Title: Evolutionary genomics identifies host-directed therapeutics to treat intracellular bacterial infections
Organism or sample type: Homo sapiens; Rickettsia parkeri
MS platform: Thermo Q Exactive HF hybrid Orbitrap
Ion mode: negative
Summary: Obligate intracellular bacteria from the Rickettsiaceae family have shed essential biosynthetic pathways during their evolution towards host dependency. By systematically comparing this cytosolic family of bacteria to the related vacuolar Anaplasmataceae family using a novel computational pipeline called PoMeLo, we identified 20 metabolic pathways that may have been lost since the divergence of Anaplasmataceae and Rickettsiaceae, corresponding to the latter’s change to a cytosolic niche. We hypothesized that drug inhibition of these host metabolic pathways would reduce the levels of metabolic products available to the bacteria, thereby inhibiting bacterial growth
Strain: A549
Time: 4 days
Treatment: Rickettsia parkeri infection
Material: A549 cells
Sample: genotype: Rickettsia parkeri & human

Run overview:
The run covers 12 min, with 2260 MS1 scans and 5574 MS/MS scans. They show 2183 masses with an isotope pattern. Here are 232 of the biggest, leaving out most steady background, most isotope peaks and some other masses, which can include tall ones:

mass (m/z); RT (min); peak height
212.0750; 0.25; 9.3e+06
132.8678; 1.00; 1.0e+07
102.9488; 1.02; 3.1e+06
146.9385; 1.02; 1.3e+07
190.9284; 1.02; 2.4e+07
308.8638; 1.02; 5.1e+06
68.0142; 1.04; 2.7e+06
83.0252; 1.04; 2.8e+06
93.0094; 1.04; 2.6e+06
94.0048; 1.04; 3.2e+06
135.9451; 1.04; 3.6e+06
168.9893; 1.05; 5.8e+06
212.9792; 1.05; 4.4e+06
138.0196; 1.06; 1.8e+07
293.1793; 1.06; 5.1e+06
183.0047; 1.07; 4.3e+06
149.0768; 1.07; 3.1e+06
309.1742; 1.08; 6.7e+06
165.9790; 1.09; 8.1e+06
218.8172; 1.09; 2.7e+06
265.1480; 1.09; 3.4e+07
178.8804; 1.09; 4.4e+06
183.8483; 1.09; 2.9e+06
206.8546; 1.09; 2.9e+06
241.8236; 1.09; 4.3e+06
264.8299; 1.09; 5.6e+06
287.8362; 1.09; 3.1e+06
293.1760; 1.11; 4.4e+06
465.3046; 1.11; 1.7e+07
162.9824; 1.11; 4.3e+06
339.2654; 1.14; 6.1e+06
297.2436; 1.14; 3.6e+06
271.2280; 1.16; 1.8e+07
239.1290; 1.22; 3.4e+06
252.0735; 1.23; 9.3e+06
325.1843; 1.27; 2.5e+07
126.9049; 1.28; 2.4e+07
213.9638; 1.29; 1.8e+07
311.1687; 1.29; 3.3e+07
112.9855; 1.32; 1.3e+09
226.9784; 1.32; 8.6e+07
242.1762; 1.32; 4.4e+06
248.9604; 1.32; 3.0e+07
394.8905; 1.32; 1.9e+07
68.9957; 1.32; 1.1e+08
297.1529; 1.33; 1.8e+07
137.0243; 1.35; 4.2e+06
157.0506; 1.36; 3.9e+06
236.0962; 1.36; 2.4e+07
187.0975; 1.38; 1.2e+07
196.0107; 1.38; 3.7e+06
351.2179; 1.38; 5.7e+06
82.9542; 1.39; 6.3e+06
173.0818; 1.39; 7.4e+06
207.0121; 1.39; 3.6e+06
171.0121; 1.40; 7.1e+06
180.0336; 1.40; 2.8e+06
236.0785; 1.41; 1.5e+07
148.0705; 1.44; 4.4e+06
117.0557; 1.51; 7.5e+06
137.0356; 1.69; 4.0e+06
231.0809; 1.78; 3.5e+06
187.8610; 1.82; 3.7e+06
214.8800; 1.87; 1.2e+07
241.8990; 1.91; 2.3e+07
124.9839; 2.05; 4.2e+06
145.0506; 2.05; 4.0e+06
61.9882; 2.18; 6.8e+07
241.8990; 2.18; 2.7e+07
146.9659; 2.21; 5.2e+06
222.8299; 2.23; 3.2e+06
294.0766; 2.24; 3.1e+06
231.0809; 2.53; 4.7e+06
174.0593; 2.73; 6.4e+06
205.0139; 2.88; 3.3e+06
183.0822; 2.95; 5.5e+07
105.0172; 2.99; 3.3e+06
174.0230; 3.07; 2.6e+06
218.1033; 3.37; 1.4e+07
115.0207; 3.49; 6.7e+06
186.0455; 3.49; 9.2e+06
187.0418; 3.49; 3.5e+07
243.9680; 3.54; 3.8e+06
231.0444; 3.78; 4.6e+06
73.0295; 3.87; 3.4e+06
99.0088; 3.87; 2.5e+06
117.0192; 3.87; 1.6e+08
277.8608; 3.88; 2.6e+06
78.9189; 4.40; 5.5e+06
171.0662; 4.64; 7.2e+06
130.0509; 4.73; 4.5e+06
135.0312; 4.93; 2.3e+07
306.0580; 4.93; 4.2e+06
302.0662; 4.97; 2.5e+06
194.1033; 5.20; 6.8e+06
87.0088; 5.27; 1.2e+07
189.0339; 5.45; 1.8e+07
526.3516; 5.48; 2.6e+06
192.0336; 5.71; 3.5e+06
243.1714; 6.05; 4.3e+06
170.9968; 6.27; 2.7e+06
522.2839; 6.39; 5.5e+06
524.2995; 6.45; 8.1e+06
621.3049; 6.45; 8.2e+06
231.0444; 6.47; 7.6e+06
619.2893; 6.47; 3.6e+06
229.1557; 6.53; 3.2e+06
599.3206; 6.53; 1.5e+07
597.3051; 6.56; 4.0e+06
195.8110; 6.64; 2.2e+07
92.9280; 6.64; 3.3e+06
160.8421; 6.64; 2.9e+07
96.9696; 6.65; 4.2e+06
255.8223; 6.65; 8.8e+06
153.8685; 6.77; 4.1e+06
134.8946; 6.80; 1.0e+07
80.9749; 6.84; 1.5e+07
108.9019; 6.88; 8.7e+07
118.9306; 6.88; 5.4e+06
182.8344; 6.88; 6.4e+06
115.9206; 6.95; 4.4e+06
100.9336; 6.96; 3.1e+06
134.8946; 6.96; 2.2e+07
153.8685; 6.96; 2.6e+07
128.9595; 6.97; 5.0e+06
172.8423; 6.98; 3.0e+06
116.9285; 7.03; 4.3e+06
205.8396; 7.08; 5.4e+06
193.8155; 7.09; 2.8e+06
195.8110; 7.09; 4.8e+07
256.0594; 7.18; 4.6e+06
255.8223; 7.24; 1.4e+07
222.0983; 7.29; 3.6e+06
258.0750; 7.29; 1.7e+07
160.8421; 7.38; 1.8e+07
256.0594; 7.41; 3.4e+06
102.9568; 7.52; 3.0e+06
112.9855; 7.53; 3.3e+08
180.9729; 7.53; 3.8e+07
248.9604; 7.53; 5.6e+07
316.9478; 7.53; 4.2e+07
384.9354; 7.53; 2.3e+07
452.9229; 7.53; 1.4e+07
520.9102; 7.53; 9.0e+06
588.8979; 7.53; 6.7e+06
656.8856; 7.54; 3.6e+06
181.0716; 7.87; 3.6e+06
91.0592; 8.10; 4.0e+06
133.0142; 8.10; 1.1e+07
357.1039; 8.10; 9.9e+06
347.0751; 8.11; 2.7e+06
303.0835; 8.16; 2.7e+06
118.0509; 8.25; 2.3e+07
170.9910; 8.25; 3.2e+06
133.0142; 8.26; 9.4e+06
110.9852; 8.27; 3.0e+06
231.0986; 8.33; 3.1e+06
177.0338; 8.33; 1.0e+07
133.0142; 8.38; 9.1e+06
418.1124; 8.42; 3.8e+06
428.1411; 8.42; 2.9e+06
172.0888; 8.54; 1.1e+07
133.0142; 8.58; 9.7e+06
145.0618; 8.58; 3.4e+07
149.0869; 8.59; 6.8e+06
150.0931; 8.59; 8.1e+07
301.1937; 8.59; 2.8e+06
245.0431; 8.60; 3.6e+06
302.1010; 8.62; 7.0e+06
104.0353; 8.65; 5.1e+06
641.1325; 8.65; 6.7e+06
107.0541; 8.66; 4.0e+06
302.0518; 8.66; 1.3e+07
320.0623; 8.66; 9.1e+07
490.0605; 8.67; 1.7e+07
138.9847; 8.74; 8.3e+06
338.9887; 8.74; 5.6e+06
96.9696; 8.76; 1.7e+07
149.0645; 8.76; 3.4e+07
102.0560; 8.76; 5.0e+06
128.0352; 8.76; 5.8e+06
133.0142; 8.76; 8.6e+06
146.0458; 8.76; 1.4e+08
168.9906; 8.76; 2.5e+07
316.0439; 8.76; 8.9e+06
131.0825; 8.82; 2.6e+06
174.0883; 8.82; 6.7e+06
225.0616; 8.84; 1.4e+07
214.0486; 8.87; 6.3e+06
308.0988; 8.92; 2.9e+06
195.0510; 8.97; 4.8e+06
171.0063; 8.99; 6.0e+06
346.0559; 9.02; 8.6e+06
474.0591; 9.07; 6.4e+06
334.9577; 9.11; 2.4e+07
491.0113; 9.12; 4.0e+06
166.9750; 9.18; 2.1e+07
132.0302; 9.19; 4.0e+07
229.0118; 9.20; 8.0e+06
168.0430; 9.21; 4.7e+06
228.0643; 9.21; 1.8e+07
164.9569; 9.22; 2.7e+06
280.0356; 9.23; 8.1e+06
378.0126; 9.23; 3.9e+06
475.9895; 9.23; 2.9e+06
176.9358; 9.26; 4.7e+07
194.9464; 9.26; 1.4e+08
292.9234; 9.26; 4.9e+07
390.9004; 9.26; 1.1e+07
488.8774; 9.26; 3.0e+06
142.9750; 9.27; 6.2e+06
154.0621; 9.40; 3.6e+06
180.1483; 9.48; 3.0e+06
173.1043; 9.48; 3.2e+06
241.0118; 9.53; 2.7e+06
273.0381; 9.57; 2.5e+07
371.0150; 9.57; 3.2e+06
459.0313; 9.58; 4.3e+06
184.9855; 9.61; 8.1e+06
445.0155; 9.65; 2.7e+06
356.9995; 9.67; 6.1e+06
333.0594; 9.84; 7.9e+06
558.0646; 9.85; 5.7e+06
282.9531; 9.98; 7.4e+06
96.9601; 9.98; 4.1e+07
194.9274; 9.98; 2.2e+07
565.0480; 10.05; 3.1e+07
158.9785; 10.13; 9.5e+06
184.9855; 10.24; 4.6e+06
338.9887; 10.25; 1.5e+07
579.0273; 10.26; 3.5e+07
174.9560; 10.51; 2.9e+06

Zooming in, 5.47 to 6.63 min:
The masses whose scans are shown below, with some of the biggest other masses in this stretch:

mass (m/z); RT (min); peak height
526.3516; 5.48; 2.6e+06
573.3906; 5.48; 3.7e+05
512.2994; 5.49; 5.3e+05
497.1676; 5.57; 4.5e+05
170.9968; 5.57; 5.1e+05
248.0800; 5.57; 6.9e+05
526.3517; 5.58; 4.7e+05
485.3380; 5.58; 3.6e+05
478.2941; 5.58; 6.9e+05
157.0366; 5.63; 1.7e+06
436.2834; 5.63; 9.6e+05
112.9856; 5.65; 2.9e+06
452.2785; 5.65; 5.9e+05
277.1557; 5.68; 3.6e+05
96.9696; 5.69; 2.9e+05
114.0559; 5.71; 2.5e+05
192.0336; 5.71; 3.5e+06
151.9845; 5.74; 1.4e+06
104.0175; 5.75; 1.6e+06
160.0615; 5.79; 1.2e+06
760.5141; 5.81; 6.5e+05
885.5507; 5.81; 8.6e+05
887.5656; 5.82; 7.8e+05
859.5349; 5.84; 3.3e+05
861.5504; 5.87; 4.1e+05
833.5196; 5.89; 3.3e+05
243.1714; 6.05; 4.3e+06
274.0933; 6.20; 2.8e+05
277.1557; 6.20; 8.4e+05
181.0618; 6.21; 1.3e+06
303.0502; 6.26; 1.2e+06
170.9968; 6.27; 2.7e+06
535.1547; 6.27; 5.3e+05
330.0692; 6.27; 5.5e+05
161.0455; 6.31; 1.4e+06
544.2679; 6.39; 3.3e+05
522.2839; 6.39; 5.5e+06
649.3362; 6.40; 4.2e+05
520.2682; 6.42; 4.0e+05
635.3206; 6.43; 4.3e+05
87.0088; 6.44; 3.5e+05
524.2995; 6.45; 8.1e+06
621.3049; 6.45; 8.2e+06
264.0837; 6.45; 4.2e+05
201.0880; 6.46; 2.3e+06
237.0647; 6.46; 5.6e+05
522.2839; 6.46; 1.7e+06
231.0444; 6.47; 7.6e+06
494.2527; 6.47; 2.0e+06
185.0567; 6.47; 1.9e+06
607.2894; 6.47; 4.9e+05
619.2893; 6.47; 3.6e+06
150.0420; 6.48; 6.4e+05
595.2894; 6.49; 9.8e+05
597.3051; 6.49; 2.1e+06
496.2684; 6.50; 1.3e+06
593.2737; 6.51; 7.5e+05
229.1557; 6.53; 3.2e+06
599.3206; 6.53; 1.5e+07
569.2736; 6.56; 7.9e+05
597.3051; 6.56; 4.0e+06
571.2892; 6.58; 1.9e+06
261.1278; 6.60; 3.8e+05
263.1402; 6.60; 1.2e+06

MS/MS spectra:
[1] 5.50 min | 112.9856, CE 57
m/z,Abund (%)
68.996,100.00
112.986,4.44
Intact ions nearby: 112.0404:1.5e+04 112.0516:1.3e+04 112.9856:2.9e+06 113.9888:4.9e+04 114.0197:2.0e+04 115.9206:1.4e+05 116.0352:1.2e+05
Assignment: Likely Trifluoroacetic acid, O=C(O)C(F)(F)F (C2HF3O2, [M-H]-). Class: Carboxylic acids and derivatives. A better scan would help confirm this.
Candidates for C2HF3O2 [M-H]-, with the chance of each: Trifluoroacetic acid, O=C(O)C(F)(F)F: 0.77; none of these: 0.23
Fragment ions: m/z 68.996 CF3- loss of CO2; m/z 112.986 C2F3O2- (precursor)

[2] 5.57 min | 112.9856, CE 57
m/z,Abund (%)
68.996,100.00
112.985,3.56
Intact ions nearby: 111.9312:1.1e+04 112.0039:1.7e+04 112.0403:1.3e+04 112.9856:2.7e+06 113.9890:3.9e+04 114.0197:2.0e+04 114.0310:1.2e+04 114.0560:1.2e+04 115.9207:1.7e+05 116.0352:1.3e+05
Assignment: [M-H]- of C2HF3O2; a weak lead is Trifluoroacetic acid, O=C(O)C(F)(F)F or something close to it. Class: Carboxylic acids and derivatives.
Candidates for C2HF3O2 [M-H]-, with the chance of each: Trifluoroacetic acid, O=C(O)C(F)(F)F: 0.49; none of these: 0.51
Fragment ions: m/z 68.996 CF3- loss of CO2; m/z 112.985 C2F3O2- (precursor)

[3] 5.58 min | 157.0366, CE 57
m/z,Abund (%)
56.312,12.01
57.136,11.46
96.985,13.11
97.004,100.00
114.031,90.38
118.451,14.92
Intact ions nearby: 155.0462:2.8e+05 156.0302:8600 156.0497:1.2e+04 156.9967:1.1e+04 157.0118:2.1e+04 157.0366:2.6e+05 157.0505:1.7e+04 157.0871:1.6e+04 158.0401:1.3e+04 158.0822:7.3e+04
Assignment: [M-H]- of C4H6N4O3; best candidate, uncertain: Allantoin, NC(=O)NC1N=C(O)N=C1O.
Candidates for C4H6N4O3 [M-H]-, with the chance of each: Allantoin, NC(=O)NC1N=C(O)N=C1O: 0.68; allantonin, NC(=O)Nc1[nH]c(=O)[nH]c1O: 0.04; none of these: 0.28
Fragment ions: m/z 97.004 C3HN2O2- loss of CH4N2O; m/z 114.031 C3H4N3O2- loss of HNCO

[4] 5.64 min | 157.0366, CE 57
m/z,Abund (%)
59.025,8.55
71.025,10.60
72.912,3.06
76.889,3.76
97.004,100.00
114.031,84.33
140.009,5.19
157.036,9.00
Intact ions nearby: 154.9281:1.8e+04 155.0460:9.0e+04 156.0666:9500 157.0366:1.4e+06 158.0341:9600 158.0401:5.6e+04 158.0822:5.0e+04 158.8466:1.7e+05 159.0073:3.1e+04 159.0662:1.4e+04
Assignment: Putatively Allantoin (C4H6N4O3, [M-H]-): OC(=N)NC1N=C(O)N=C1O The isomer allantonin (NC(=O)Nc1[nH]c(=O)[nH]c1O) fits about as well. Belongs to Azoles.
Fragment ions: m/z 71.025 C2H3N2O- loss of C2H2N2O2; m/z 97.004 C3HN2O2- loss of CH4N2O; m/z 114.031 C3H4N3O2- loss of HNCO; m/z 140.009 C4H2N3O3- loss of NH3; m/z 157.036 C4H5N4O3- (precursor)

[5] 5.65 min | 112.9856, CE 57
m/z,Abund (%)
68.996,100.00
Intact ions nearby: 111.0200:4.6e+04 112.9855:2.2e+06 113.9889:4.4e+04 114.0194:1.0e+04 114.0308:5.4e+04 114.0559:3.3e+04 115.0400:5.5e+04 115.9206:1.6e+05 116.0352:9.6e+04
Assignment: [M-H]- of C2HF3O2; best candidate, uncertain: Trifluoroacetic acid, O=C(O)C(F)(F)F. Class: Carboxylic acids and derivatives. A better scan would help confirm this.
Candidates for C2HF3O2 [M-H]-, with the chance of each: Trifluoroacetic acid, O=C(O)C(F)(F)F: 0.51; 2,2-difluoro-2-hydroxyacetyl fluoride, O=C(F)C(O)(F)F: 0.08; 3,3,4-trifluorodioxetane, FC1OOC1(F)F: 0.03; none of these: 0.38
Fragment ions: m/z 68.996 CF3- loss of CO2

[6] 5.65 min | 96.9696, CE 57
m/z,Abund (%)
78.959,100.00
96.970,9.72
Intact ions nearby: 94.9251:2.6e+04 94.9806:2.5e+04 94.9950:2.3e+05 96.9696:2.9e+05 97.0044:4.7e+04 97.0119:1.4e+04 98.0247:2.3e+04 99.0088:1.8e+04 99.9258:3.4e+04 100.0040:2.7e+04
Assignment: Composition H2O4P-; not identified further. Possibly formed in the source.
Fragment ions: m/z 78.959 O3P- loss of H2O; m/z 96.970 H2O4P- (precursor)

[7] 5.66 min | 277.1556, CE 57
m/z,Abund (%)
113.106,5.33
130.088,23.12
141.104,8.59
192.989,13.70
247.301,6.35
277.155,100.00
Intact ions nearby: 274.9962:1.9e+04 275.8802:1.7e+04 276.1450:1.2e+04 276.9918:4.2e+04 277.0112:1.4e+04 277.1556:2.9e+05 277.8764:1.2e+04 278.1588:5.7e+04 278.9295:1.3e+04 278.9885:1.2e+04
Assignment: [M-H]- of C15H22N2O3; a weak lead is Phenylalanylisoleucine, CCC(C)C(NC(=O)C(N)Cc1ccccc1)C(=O)O or something close to it. Class: Carboxylic acids and derivatives.
Candidates for C15H22N2O3 [M-H]-, with the chance of each: Phenylalanylisoleucine, CCC(C)C(NC(=O)C(N)Cc1ccccc1)C(=O)O: 0.39; H-Phe-Leu-OH, CC(C)CC(NC(=O)C(N)Cc1ccccc1)C(=O)O: 0.13; none of these: 0.48
Fragment ions: m/z 130.088 C6H12NO2- loss of C9H9NO; m/z 141.104 C7H13N2O- loss of C8H8O2; m/z 277.155 C15H21N2O3- (precursor)

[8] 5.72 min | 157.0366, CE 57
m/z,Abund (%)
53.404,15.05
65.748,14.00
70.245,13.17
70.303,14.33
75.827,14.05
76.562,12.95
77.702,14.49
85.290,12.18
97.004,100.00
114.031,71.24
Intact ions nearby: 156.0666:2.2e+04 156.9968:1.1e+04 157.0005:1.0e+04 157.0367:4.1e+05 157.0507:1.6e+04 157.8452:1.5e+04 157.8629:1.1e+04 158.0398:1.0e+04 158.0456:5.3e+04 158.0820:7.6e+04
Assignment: Allantoin, NC(=O)NC1N=C(O)N=C1O; C4H6N4O3, [M-H]-. No standard was run. Class: Azoles.
Candidates for C4H6N4O3 [M-H]-, with the chance of each: Allantoin, NC(=O)NC1N=C(O)N=C1O: 0.96; none of these: 0.04
Fragment ions: m/z 97.004 C3HN2O2- loss of CH4N2O; m/z 114.031 C3H4N3O2- loss of HNCO

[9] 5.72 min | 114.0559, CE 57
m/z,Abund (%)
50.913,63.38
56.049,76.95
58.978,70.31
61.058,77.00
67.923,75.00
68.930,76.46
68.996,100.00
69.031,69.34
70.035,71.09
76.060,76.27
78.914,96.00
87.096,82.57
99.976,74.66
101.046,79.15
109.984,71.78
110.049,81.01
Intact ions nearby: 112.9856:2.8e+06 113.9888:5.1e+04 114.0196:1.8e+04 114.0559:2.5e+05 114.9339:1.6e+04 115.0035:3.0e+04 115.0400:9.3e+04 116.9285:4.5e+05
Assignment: Best ion formula, uncertain: C5H8NO2-. Some main peaks are unassigned, so the spectrum may be mixed.

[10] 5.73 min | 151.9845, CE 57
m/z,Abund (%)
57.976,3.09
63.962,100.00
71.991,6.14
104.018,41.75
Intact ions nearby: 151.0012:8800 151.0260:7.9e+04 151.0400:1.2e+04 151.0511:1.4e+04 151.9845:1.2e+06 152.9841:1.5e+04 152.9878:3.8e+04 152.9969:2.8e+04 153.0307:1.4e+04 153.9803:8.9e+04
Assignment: Likely formula C3H7NO2S2 ([M-H]-, ion C3H6NO2S2-).
Candidates for C3H7NO2S2 [M-H]-, with the chance of each: dimethylamino(sulfanylidene)methanesulfinic acid, CN(C)C(=S)S(=O)O: 0.41; none of these: 0.59
Fragment ions: m/z 71.991 C2H2NS- loss of CH4O2S; m/z 104.018 C3H6NOS- loss of OS

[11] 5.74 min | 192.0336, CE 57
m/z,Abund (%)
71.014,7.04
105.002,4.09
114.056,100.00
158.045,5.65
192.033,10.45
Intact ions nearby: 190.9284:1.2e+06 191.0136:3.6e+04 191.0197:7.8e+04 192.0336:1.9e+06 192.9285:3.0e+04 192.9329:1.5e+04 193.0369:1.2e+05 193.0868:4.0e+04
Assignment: Likely formula C6H11NO4S ([M-H]-, ion C6H10NO4S-). Class: Carboxylic acids and derivatives.
Candidates for C6H11NO4S [M-H]-, with the chance of each: 2-(1-carboxyethylamino)-3-sulfanylpropanoic acid, CC(NC(CS)C(=O)O)C(=O)O: 0.16; 2-(2-sulfanylethylamino)butanedioic acid, O=C(O)CC(NCCS)C(=O)O: 0.05; none of these: 0.79
Fragment ions: m/z 71.014 C3H3O2- loss of C3H7NO2S; m/z 105.002 C3H5O2S- loss of C3H5NO2; m/z 114.056 C5H8NO2- loss of CH2O2S; m/z 158.045 C6H8NO4- loss of H2S; m/z 192.033 C6H10NO4S- (precursor)

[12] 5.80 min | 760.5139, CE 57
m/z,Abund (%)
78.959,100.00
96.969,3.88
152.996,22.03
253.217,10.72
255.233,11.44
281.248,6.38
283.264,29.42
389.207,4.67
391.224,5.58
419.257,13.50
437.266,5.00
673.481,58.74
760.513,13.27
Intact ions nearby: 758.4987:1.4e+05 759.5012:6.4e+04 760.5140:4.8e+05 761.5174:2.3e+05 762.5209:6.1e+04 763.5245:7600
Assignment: Fragments are those of a phosphatidylserine. Mass fits PS 34:1, C40H76NO10P, as [M-H]-.
Fragment ions: m/z 78.959 O3P-; m/z 152.996 C3H6O5P-; m/z 253.217 C16H29O2-; m/z 255.233 C16H31O2-; m/z 281.248 C18H33O2-; m/z 283.264 C18H35O2-; m/z 419.257 C21H40O6P-; m/z 437.266 C21H42O7P-; m/z 673.481 C37H70O8P- loss of C3H5NO2; m/z 760.513 C40H75NO10P- (precursor)

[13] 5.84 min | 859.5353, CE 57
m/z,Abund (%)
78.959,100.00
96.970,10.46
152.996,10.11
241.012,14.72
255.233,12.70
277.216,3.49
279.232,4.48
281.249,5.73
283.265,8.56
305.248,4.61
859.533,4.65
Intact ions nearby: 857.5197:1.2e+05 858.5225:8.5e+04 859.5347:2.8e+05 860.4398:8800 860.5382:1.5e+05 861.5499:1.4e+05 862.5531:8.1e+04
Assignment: [M-H]- of PI 36:3, C45H81O13P.
Fragment ions: m/z 78.959 O3P-; m/z 96.970 H2O4P-; m/z 152.996 C3H6O5P-; m/z 241.012 C6H10O8P-; m/z 255.233 C16H31O2-; m/z 279.232 C18H31O2-; m/z 281.249 C18H33O2-; m/z 283.265 C18H35O2-; m/z 305.248 C20H33O2-; m/z 859.533 C45H80O13P- (precursor)

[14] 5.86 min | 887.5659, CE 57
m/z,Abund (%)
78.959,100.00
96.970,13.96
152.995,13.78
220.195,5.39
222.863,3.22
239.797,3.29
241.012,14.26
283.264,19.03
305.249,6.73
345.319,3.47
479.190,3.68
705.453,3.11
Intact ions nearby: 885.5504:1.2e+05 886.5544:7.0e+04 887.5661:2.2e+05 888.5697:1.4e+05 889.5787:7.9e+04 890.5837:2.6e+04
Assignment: Likely formula C47H85O13P ([M-H]-, ion C47H84O13P-). Class: Glycerophospholipids.
Fragment ions: m/z 78.959 O3P-; m/z 96.970 H2O4P-; m/z 152.995 C3H6O5P-; m/z 241.012 C6H10O8P-; m/z 283.264 C18H35O2-; m/z 305.249 C20H33O2-

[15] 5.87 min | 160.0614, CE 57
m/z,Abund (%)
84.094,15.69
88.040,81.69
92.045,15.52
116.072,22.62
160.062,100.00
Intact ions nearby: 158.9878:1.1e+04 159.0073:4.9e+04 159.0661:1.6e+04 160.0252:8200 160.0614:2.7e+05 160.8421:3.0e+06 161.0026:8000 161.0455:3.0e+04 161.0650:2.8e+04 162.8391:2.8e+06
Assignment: Likely formula C6H11NO4 ([M-H]-, ion C6H10NO4-). Class: Carboxylic acids and derivatives.
Candidates for C6H11NO4 [M-H]-, with the chance of each: 2-(2-hydroxypropanoylamino)propanoic acid, CC(O)C(=O)NC(C)C(=O)O: 0.22; 3-(2-carboxyethylamino)propanoic acid, O=C(O)CCNCCC(=O)O: 0.07; none of these: 0.71
Fragment ions: m/z 88.040 C3H6NO2- loss of C3H4O2; m/z 116.072 C5H10NO2- loss of CO2; m/z 160.062 C6H10NO4- (precursor)

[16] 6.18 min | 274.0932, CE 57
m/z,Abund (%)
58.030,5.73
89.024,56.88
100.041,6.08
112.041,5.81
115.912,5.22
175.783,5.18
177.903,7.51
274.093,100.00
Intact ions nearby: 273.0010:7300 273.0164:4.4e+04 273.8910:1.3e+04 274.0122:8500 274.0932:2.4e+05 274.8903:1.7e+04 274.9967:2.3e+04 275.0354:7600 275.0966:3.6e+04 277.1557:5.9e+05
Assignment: [M-H]- of C11H17NO7; best candidate, uncertain: CC(O)=NC1C2OCC(O2)C(O)C1OC(C)C(=O)O.
Candidates for C11H17NO7 [M-H]-, with the chance of each: CC(O)=NC1C2OCC(O2)C(O)C1OC(C)C(=O)O: 0.61; CC(=O)NC1C2COC(O2)C(O)C1OC(C)C(=O)O: 0.06; none of these: 0.33
Fragment ions: m/z 58.030 C2H4NO-; m/z 89.024 C3H5O3- loss of C8H11NO4; m/z 100.041 C4H6NO2- loss of C7H10O5; m/z 112.041 C5H6NO2- loss of C6H10O5; m/z 274.093 C11H16NO7- (precursor)

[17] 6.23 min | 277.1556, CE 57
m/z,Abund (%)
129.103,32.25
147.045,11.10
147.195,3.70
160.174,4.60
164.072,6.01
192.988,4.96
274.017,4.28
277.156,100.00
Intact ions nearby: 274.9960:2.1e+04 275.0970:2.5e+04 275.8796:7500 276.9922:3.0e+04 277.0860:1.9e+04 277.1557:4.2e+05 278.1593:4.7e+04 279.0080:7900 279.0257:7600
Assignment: Composition C15H21N2O3-; not identified further. Class: Carboxylic acids and derivatives.
Fragment ions: m/z 129.103 C6H13N2O- loss of C9H8O2; m/z 147.045 C9H7O2- loss of C6H14N2O; m/z 164.072 C9H10NO2- loss of C6H11NO; m/z 277.156 C15H21N2O3- (precursor)

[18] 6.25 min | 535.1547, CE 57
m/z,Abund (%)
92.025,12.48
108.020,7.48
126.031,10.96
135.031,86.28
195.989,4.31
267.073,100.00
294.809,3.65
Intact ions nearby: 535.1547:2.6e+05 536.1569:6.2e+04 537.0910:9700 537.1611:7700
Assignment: Composition C20H23N8O10-; not identified further. Class: Purine nucleosides.
Fragment ions: m/z 92.025 C4H2N3-; m/z 108.020 C4H2N3O-; m/z 126.031 C4H4N3O2-; m/z 135.031 C5H3N4O-; m/z 267.073 C10H11N4O5-

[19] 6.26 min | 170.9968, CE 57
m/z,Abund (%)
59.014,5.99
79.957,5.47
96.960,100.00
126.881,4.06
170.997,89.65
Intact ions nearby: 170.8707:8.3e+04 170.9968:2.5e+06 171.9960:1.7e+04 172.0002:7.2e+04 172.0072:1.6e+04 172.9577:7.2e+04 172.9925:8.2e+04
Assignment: Composition C3H7O6S-; not identified further. Class: Organic sulfuric acids and derivatives.
Fragment ions: m/z 59.014 C2H3O2- loss of CH4O4S; m/z 96.960 HO4S- loss of C3H6O2; m/z 170.997 C3H7O6S- (precursor)

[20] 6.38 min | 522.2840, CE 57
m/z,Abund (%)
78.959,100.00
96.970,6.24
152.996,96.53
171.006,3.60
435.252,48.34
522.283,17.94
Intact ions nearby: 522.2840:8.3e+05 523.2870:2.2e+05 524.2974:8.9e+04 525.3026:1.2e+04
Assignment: LPS 18:1, C24H46NO9P, [M-H]- (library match). The chain is known only by its carbons and double bonds. Compound class: lysophosphatidylserine.
Fragment ions: m/z 78.959 O3P-; m/z 96.970 H2O4P-; m/z 152.996 C3H6O5P-; m/z 171.006 C3H8O6P-; m/z 435.252 C21H40O7P- loss of C3H5NO2; m/z 522.283 C24H45NO9P- (precursor)

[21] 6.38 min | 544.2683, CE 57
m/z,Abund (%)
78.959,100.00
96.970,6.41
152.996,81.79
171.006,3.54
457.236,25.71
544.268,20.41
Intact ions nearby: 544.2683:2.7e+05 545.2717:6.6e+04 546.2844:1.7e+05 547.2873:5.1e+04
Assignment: Elutes with scan 20, and together they fit one molecule, C24H46NO9P, as [M-H]- there and [M+Na-2H]- here. Without that clue: [M-H]- of LPS 20:4, C26H44NO9P.
Fragment ions: m/z 78.959 O3P-; m/z 96.970 H2O4P-; m/z 152.996 C3H6O5P-; m/z 457.236 C23H38O7P- loss of C3H5NO2; m/z 544.268 C26H43NO9P- (precursor)

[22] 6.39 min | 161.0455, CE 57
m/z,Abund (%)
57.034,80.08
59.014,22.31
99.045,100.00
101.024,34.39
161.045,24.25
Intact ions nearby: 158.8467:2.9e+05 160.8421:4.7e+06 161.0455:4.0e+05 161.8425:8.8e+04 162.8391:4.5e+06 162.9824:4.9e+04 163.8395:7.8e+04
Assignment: Composition C6H9O5-; not identified further. Class: Fatty Acyls.
Fragment ions: m/z 57.034 C3H5O- loss of C3H4O4; m/z 59.014 C2H3O2- loss of C4H6O3; m/z 99.045 C5H7O2- loss of CH2O3; m/z 101.024 C4H5O3- loss of C2H4O2; m/z 161.045 C6H9O5- (precursor)

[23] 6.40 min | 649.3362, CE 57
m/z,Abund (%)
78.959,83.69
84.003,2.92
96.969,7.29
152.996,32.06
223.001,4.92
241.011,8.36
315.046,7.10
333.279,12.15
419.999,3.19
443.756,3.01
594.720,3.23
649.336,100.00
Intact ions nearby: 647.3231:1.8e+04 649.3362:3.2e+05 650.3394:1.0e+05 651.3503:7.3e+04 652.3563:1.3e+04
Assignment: LPI 22:3, C31H55O12P, [M-H]-; lysophosphatidylinositol by its class-specific fragments.
Fragment ions: m/z 78.959 O3P-; m/z 96.969 H2O4P-; m/z 152.996 C3H6O5P-; m/z 223.001 C6H8O7P-; m/z 241.011 C6H10O8P-; m/z 333.279 C22H37O2-; m/z 649.336 C31H54O12P- (precursor)

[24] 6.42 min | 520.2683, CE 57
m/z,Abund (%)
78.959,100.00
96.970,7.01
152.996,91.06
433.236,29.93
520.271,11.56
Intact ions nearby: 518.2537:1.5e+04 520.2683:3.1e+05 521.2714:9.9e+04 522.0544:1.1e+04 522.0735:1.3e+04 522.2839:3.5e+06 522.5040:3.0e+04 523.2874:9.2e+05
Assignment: Likely formula C24H44NO9P ([M-H]-, ion C24H43NO9P-). Class: Glycerophospholipids.
Fragment ions: m/z 78.959 O3P-; m/z 96.970 H2O4P-; m/z 152.996 C3H6O5P-; m/z 433.236 C21H38O7P- loss of C3H5NO2; m/z 520.271 C24H43NO9P- (precursor)

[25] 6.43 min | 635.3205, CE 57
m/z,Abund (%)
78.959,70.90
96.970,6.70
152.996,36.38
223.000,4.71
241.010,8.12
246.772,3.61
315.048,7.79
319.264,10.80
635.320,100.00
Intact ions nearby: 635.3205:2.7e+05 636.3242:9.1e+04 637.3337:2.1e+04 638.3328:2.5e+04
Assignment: lysophosphatidylinositol; LPI 21:3; C30H53O12P; [M-H]-. Double-bond position and branching are not determined.
Fragment ions: m/z 78.959 O3P-; m/z 96.970 H2O4P-; m/z 152.996 C3H6O5P-; m/z 315.048 C9H16O10P-; m/z 319.264 C21H35O2-; m/z 635.320 C30H52O12P- (precursor)

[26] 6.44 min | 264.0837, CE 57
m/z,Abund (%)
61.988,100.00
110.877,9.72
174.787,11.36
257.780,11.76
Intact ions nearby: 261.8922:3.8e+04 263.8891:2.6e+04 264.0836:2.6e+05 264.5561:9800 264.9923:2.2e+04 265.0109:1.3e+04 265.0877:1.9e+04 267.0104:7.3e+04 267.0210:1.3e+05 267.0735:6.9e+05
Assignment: Composition C8H14N3O7-; not identified further.

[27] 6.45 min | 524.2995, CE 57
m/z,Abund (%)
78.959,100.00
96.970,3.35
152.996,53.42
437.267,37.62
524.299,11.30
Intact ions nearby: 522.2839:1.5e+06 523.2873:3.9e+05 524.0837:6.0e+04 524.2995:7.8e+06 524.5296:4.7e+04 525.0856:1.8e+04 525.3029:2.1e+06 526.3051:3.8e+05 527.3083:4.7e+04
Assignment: [M-H]- of LPS 18:0, C24H48NO9P; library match, given at the level the spectrum supports. (lysophosphatidylserine).
Fragment ions: m/z 78.959 O3P-; m/z 152.996 C3H6O5P-; m/z 437.267 C21H42O7P- loss of C3H5NO2; m/z 524.299 C24H47NO9P- (precursor)

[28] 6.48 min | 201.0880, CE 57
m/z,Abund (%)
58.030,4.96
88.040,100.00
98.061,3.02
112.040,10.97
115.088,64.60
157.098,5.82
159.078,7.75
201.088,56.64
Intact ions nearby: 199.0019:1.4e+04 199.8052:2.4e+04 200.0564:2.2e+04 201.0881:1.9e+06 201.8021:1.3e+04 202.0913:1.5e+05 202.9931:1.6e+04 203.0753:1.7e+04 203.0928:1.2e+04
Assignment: Composition C8H13N2O4-; not identified further. Class: Carboxylic acids and derivatives.
Fragment ions: m/z 58.030 C2H4NO- loss of C6H9NO3; m/z 88.040 C3H6NO2- loss of C5H7NO2; m/z 112.040 C5H6NO2- loss of C3H7NO2; m/z 115.088 C5H11N2O- loss of C3H2O3; m/z 157.098 C7H13N2O2- loss of CO2; m/z 159.078 C6H11N2O3- loss of C2H2O; m/z 201.088 C8H13N2O4- (precursor)

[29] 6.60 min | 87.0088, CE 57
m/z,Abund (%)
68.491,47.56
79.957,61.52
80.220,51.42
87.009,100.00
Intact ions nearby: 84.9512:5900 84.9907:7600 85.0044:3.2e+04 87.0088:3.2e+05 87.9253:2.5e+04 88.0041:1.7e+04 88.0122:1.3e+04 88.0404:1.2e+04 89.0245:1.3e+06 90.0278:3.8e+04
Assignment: Composition C3H3O3-; not identified further. A better scan would help confirm this. Some main peaks are unassigned, so the spectrum may be mixed.

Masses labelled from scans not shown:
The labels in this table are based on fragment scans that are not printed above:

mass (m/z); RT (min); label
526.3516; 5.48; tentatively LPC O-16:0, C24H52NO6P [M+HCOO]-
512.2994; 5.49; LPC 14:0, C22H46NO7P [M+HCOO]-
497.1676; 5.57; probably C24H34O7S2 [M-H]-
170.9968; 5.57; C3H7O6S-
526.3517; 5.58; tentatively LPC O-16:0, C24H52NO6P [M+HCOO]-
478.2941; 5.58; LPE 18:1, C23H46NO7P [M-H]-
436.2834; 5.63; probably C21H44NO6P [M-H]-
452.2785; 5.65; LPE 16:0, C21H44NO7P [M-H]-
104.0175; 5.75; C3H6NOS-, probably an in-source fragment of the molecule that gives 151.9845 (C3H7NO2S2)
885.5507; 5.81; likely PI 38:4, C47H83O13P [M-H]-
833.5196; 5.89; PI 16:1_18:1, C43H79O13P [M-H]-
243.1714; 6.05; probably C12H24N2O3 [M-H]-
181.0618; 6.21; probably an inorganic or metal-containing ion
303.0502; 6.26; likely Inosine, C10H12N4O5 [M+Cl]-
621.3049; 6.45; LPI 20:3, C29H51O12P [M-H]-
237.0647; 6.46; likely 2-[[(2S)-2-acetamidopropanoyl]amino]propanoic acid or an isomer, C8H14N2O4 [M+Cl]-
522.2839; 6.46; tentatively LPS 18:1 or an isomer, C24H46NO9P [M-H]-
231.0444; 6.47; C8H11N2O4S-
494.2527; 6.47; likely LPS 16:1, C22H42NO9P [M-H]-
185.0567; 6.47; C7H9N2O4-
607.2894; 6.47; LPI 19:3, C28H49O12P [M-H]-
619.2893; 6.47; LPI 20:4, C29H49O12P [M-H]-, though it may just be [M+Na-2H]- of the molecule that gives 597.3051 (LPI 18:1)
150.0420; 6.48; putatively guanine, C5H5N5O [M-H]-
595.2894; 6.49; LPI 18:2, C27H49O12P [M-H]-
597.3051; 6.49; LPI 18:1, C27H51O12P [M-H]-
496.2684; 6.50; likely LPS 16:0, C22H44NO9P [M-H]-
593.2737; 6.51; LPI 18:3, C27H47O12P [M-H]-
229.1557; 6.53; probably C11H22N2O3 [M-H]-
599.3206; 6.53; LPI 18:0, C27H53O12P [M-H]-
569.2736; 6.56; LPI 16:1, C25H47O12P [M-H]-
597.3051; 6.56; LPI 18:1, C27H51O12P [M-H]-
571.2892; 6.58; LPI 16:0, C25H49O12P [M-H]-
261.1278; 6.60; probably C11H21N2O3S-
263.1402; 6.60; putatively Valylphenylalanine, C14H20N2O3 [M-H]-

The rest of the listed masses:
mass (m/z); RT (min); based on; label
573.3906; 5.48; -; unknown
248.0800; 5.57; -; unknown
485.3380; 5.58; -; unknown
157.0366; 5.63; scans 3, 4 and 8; putatively Allantoin or an isomer, C4H6N4O3 [M-H]-
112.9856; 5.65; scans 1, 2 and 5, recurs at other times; likely Trifluoroacetic acid, C2HF3O2 [M-H]-, usually a lab contaminant (perhaps background, or a peak's tail)
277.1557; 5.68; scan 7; tentatively Phenylalanylisoleucine or an isomer, C15H22N2O3 [M-H]-
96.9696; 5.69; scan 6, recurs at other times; probably H2O4P- (perhaps background, or a peak's tail)
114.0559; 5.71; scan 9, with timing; C5H8NO2-, probably an in-source fragment of the molecule that gives 192.0336 (C6H11NO4S)
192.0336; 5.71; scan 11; probably C6H11NO4S [M-H]-
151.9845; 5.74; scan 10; probably C3H7NO2S2 [M-H]-
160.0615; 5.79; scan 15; probably C6H11NO4 [M-H]-
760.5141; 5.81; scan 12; PS 34:1, C40H76NO10P [M-H]-
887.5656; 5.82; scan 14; probably C47H85O13P [M-H]-
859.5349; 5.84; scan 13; PI 36:3, C45H81O13P [M-H]-
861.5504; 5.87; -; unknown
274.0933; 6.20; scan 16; tentatively CC(O)=NC1C2OCC(O2)C(O)C1OC(C)C(=O)O, C11H17NO7 [M-H]-
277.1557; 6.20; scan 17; C15H21N2O3-
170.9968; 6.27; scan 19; C3H7O6S-
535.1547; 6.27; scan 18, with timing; probably [2M-H]- of the molecule that gives 303.0502 (likely Inosine)
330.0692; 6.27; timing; probably [M+NO3]- of the molecule that gives 303.0502 (likely Inosine)
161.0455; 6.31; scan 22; C6H9O5-
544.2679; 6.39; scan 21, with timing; LPS 20:4, C26H44NO9P [M-H]-, though it may just be [M+Na-2H]- of the molecule that gives 522.2839 (putatively LPS 18:1)
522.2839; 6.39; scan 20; putatively LPS 18:1, C24H46NO9P [M-H]-
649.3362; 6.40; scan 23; LPI 22:3, C31H55O12P [M-H]-
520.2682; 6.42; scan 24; probably C24H44NO9P [M-H]-
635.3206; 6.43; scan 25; LPI 21:3, C30H53O12P [M-H]-
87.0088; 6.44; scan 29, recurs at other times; probably C3H3O3- (the spectrum may be mixed) (perhaps background, or a peak's tail)
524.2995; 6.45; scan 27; putatively LPS 18:0, C24H48NO9P [M-H]-
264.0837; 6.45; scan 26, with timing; probably [M+NO3]- of the molecule that gives 237.0647 (C8H14N2O4)
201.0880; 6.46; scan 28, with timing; probably [M-H]- of the molecule that gives 237.0647 (C8H14N2O4)

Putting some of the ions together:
- At 5.71 min, 2 masses probably come from one molecule, C6H11NO4S: 192.0336 [M-H]- and 114.0559 fragment.
- At 5.74 min, 2 masses probably come from one molecule, C3H7NO2S2: 151.9845 [M-H]- and 104.0175 fragment.
- At 6.26 min, 3 masses probably come from one molecule, likely Inosine (C10H12N4O5): 303.0502 [M+Cl]-, 330.0692 [M+NO3]- and 535.1547 [2M-H]-.
- At 6.46 min, 3 masses probably come from one molecule, likely 2-[[(2S)-2-acetamidopropanoyl]amino]propanoic acid or an isomer (C8H14N2O4): 237.0647 [M+Cl]-, 201.0880 [M-H]- and 264.0837 [M+NO3]-.